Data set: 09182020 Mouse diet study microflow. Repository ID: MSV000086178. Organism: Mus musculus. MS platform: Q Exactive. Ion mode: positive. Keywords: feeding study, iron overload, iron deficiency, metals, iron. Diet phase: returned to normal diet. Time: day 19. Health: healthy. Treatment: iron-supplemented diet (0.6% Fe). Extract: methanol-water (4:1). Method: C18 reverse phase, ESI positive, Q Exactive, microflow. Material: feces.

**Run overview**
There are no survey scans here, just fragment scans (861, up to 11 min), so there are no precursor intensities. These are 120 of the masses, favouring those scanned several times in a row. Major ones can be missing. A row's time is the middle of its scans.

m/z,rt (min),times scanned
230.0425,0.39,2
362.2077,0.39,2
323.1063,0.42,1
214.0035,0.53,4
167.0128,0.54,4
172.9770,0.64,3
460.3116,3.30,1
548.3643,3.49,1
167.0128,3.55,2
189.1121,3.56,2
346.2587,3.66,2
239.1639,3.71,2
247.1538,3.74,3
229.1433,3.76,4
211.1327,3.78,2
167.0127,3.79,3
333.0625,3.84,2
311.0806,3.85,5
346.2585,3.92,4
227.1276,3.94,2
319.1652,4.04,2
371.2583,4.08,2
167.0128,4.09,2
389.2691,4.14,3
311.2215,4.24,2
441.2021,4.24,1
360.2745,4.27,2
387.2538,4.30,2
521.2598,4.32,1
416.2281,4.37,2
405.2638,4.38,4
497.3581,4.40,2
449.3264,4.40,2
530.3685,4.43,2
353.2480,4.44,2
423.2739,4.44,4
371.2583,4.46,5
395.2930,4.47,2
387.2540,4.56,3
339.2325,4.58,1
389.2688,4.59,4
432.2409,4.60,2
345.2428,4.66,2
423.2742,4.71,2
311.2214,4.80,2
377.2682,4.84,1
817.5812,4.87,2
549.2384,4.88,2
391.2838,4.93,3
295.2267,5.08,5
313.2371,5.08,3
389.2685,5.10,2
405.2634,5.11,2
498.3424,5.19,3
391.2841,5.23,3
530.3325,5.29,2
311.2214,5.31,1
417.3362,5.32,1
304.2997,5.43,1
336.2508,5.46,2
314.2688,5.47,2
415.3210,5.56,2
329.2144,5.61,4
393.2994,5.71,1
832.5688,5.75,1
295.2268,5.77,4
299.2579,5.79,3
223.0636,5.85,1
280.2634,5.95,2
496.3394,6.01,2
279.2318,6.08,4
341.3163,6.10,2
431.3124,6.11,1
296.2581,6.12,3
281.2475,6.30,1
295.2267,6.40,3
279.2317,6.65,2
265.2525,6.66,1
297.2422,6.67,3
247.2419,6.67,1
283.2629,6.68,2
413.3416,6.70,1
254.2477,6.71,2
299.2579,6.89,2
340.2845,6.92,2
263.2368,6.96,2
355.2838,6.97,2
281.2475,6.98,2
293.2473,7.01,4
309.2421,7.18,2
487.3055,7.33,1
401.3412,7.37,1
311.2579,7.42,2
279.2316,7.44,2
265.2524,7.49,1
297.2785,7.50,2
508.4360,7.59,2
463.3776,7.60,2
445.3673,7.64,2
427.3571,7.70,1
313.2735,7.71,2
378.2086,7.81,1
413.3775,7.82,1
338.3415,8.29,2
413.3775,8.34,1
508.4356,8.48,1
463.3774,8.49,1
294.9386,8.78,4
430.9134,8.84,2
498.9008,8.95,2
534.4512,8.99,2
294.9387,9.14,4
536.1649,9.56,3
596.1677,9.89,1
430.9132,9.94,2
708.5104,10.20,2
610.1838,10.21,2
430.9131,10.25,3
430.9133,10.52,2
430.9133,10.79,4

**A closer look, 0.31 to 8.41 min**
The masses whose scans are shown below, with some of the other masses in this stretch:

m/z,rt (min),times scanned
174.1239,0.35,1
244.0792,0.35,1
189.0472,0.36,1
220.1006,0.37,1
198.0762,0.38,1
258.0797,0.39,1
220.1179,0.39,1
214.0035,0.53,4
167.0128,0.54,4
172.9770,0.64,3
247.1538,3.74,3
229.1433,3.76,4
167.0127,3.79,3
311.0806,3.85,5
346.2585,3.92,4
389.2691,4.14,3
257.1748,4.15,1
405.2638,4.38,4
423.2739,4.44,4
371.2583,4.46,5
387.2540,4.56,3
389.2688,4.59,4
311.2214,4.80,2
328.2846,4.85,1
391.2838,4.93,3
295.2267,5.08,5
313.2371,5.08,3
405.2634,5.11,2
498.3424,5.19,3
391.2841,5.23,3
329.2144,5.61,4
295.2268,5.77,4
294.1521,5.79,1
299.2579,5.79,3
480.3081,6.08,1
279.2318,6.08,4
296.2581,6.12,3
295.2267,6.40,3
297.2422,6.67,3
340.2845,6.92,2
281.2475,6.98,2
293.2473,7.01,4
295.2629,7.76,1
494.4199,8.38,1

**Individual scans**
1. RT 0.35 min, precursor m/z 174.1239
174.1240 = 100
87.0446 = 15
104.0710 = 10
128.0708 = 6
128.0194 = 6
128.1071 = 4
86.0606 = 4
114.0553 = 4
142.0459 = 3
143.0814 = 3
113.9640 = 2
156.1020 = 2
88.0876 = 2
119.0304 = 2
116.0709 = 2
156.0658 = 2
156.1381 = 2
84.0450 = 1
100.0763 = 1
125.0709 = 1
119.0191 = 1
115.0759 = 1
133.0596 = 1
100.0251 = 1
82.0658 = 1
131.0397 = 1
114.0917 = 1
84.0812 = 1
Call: Ion formula probably C7H16N3O2+.
Peak assignments: 82.0658: C5H8N+; 84.0450: C4H6NO+; 84.0812: C5H10N+; 86.0606: C4H8NO+; 87.0446: C4H7O2+; 88.0876: C3H10N3+; 100.0763: C5H10NO+; 104.0710: C4H10NO2+; 114.0553: C5H8NO2+; 114.0917: C6H12NO+; 115.0759: C6H11O2+; 116.0709: C5H10NO2+; 125.0709: C6H9N2O+; 128.0708: C6H10NO2+; 143.0814: C6H11N2O2+; 174.1240: C7H16N3O2+ precursor
Candidates for C7H15N3O2 [M+H]+, with the chance of each: CN=C(NC)NCCCC(=O)O (in silico) 0.17; none of these 0.83

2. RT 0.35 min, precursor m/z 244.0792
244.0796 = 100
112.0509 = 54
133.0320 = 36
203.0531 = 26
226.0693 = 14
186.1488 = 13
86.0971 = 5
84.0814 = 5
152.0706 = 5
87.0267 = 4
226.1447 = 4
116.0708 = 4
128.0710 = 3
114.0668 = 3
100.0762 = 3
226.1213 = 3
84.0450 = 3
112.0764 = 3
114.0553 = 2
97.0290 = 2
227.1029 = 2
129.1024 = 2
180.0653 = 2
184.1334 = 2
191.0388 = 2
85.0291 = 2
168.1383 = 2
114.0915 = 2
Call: C8H15NNaO6+; most likely C8H15NO6 as [M+Na]+. No structure assigned.

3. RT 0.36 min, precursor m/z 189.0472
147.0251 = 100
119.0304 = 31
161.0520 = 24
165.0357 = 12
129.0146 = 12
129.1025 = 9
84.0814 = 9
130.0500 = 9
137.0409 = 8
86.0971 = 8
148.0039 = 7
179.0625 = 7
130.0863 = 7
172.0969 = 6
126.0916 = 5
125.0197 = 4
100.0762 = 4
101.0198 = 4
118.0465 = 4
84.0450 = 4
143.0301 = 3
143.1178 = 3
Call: Mass differences fit CO to 161.0520. By mass alone: 130.0500 C5H8NO3+.

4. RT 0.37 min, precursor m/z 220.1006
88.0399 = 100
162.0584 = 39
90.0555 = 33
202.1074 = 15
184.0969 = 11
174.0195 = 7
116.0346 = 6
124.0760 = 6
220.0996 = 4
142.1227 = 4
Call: C9H18NO3S+; most likely C9H17NO3S as [M+H]+. No structure assigned. Likely class: Carboxylic acids and derivatives.
Peak assignments: 88.0399: C3H6NO2+; 90.0555: C3H8NO2+; 116.0346: C4H6NO3+; 124.0760: C7H10NO+; 142.1227: C8H16NO+; 162.0584: C6H12NO2S+; 184.0969: C9H14NO3+; 220.0996: C9H18NO3S+ precursor
Candidates for C9H17NO3S [M+H]+, with the chance of each: CSCCC(NCCC(C)=O)C(=O)O (in silico) 0.17; CC(=O)CC(C)NC(CCS)C(=O)O 0.13; none of these 0.70

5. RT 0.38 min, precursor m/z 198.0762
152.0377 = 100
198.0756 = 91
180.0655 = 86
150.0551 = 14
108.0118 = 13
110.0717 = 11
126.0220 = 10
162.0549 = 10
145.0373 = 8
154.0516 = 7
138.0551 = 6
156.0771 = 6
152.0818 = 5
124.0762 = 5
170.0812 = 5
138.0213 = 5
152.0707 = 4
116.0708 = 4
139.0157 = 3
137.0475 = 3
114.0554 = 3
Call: Ion formula C9H12NO4+; adduct and structure open. A better scan would help confirm this.

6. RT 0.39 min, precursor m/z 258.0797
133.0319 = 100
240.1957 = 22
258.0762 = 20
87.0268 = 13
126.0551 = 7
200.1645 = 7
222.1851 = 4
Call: Tentative formulas, best first: C11H16NO4S+, score 0.73. Top candidate: [M+H]+ of C11H15NO4S. If C11H16NO4S+: peaks explained: 133.0319 C5H9O2S+, 126.0551 C6H8NO2+, 87.0268 C4H7S+.

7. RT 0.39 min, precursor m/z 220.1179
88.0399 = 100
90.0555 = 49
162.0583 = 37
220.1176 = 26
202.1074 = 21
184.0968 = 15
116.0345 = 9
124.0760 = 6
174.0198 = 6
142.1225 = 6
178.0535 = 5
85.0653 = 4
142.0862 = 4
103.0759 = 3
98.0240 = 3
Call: Tentatively pantothenic acid, CC(C)(CO)C(O)C(=O)NCCC(=O)O (C9H17NO5, [M+H]+). Likely class: Organooxygen compounds.
Peak assignments: 88.0399: C3H6NO2+; 90.0555: C3H8NO2+; 116.0345: C4H6NO3+; 124.0760: C7H10NO+; 142.1225: C8H16NO+; 184.0968: C9H14NO3+; 202.1074: C9H16NO4+; 220.1176: C9H18NO5+ precursor
Candidates for C9H17NO5 [M+H]+, with the chance of each: pantothenic acid, CC(C)(CO)C(O)C(=O)NCCC(=O)O 0.65; none of these 0.35

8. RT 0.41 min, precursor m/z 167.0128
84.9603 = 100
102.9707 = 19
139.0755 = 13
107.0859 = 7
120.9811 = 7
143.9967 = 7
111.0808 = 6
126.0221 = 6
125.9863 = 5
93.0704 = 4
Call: Probably not a sample metabolite as such: calcium adduct ion, CaC5H7N2O2+.

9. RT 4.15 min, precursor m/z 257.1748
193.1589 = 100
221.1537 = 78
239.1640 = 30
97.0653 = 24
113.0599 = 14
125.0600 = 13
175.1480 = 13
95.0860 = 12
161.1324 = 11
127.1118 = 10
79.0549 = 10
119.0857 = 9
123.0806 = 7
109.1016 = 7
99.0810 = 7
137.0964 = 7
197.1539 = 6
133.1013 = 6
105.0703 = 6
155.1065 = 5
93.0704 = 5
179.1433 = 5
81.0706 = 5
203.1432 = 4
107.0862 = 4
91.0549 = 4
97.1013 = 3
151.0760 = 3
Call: Ion formula C14H25O4+; adduct and structure open.
Peak assignments: 79.0549: C6H7+; 81.0706: C6H9+; 91.0549: C7H7+; 93.0704: C7H9+; 95.0860: C7H11+; 97.0653: C6H9O+; 99.0810: C6H11O+; 105.0703: C8H9+; 107.0862: C8H11+; 109.1016: C8H13+; 113.0599: C6H9O2+; 119.0857: C9H11+; 123.0806: C8H11O+; 125.0600: C7H9O2+; 127.1118: C8H15O+; 137.0964: C9H13O+; 155.1065: C9H15O2+; 161.1324: C12H17+; 175.1480: C13H19+; 179.1433: C12H19O+; 193.1589: C13H21O+; 197.1539: C12H21O2+; 203.1432: C14H19O+; 221.1537: C14H21O2+; 239.1640: C14H23O3+

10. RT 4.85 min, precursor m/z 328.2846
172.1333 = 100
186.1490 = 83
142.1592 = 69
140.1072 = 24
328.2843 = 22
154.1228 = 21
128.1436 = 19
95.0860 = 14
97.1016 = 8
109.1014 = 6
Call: Ion formula C19H38NO3+; adduct and structure open.
Peak assignments: 95.0860: C7H11+; 97.1016: C7H13+; 109.1014: C8H13+; 128.1436: C8H18N+; 140.1072: C8H14NO+; 142.1592: C9H20N+; 154.1228: C9H16NO+; 172.1333: C9H18NO2+; 186.1490: C10H20NO2+; 328.2843: C19H38NO3+ precursor

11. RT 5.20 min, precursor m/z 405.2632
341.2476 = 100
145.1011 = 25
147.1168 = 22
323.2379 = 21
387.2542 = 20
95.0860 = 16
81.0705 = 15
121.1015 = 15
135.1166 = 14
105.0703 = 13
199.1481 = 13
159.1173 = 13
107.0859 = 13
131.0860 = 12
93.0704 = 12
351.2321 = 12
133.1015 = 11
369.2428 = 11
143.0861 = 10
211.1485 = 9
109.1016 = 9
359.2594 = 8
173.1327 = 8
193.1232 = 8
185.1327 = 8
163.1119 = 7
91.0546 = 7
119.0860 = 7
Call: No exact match. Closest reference: Butaprost, CCCC1(C(O)CC=CC2C(O)CC(=O)C2CCCCCCC(=O)OC)CCC1 ([M+H-2H2O]+ 373.2737), shifted by +31.9898 (+O2). (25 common, 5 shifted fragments) That gives C24H37O5+. The link is tentative.
Peak assignments: 81.0705: C6H9+; 91.0546: C7H7+; 93.0704: C7H9+; 95.0860: C7H11+; 105.0703: C8H9+; 107.0859: C8H11+; 109.1016: C8H13+; 119.0860: C9H11+; 131.0860: C10H11+; 143.0861: C11H11+; 145.1011: C11H13+; 147.1168: C11H15+; 159.1173: C12H15+; 173.1327: C13H17+; 185.1327: C14H17+; 193.1232: C12H17O2+; 199.1481: C15H19+; 323.2379: C23H31O+; 341.2476: C23H33O2+; 387.2542: C24H35O4+

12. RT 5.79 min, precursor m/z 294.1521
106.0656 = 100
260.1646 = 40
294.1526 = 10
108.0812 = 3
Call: C16H24NO2S+; most likely C16H23NO2S as [M+H]+. No structure assigned.
Peak assignments: 106.0656: C7H8N+; 260.1646: C16H22NO2+; 294.1526: C16H24NO2S+ precursor

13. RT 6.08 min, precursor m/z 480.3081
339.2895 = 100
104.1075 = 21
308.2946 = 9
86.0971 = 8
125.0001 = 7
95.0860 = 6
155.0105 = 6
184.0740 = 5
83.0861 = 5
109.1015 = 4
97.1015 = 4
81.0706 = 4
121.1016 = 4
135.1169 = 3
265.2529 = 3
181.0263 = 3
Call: Fragments are those of a lysophosphatidylethanolamine. Mass fits LPE 18:1, C23H46NO7P, as [M+H]+. The chain is known only by its carbons and double bonds.
Peak assignments: 83.0861: C6H11+; 95.0860: C7H11+; 109.1015: C8H13+; 155.0105: C3H8O5P+; 308.2946: C20H38NO+; 339.2895: C21H39O3+

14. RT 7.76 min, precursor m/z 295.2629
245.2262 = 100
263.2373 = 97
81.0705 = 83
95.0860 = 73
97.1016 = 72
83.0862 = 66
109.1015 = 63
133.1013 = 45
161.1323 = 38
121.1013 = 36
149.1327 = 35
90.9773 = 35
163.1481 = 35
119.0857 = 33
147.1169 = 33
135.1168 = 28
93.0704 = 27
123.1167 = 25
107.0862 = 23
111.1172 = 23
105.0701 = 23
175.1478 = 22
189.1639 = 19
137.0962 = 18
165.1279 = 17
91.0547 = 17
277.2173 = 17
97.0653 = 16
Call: Ion formula C19H35O2+; adduct and structure open. Likely class: Fatty Acyls.
Peak assignments: 81.0705: C6H9+; 83.0862: C6H11+; 91.0547: C7H7+; 93.0704: C7H9+; 95.0860: C7H11+; 97.0653: C6H9O+; 97.1016: C7H13+; 105.0701: C8H9+; 107.0862: C8H11+; 109.1015: C8H13+; 111.1172: C8H15+; 119.0857: C9H11+; 123.1167: C9H15+; 137.0962: C9H13O+; 147.1169: C11H15+; 149.1327: C11H17+; 161.1323: C12H17+; 163.1481: C12H19+; 165.1279: C11H17O+; 245.2262: C18H29+; 263.2373: C18H31O+

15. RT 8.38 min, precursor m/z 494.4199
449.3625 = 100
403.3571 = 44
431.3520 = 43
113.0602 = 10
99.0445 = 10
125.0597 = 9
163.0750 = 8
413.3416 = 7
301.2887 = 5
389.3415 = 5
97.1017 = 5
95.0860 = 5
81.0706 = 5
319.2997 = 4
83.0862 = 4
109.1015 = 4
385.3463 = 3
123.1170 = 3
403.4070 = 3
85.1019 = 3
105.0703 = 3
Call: Ion formula probably C30H56NO4+.
Peak assignments: 81.0706: C6H9+; 95.0860: C7H11+; 97.1017: C7H13+; 99.0445: C5H7O2+; 113.0602: C6H9O2+; 125.0597: C7H9O2+; 163.0750: C10H11O2+; 301.2887: C22H37+; 319.2997: C22H39O+; 389.3415: C26H45O2+; 403.3571: C27H47O2+; 413.3416: C28H45O2+; 431.3520: C28H47O3+; 449.3625: C28H49O4+

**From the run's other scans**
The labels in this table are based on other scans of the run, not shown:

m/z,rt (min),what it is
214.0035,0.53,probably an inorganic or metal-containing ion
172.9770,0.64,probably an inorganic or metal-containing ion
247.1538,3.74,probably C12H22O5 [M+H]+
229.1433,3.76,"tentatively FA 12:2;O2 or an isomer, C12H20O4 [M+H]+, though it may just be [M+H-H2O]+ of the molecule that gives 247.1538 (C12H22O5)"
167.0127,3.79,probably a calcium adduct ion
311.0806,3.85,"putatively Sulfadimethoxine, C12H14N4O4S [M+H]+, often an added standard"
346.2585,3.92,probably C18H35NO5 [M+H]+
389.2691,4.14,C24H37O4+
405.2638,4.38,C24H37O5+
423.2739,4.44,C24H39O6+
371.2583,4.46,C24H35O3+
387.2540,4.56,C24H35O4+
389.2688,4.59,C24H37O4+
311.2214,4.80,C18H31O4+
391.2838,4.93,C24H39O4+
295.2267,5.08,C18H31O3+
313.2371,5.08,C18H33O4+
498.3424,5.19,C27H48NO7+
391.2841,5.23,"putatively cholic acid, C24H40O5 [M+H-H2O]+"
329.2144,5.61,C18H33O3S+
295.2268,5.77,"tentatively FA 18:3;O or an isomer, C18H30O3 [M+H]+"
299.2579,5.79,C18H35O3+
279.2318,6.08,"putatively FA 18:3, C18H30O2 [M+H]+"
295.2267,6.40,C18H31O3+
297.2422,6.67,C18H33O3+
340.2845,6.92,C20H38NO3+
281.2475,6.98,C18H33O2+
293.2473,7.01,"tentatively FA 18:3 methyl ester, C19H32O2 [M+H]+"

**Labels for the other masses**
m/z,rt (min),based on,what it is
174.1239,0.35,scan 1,tentatively C7H16N3O2+
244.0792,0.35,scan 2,probably C8H15NO6 [M+Na]+
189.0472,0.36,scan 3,unassigned
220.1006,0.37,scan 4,probably C9H17NO3S [M+H]+
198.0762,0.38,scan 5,probably C9H12NO4+
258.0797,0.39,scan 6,unassigned
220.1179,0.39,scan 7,"tentatively pantothenic acid, C9H17NO5 [M+H]+"
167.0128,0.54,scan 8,probably a calcium adduct ion
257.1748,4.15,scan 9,C14H25O4+
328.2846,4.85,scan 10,C19H38NO3+
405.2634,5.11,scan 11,C24H37O5+
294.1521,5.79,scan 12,probably C16H23NO2S [M+H]+
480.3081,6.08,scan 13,"LPE 18:1, C23H46NO7P [M+H]+"
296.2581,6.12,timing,probably [M+NH4]+ of the molecule that gives 279.2318 (putatively FA 18:3)
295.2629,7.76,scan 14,C19H35O2+
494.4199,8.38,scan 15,tentatively C30H56NO4+

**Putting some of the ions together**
- At 6.08 min, 2 masses probably come from one molecule, putatively FA 18:3 (C18H30O2): 279.2318 [M+H]+ and 296.2581 [M+NH4]+.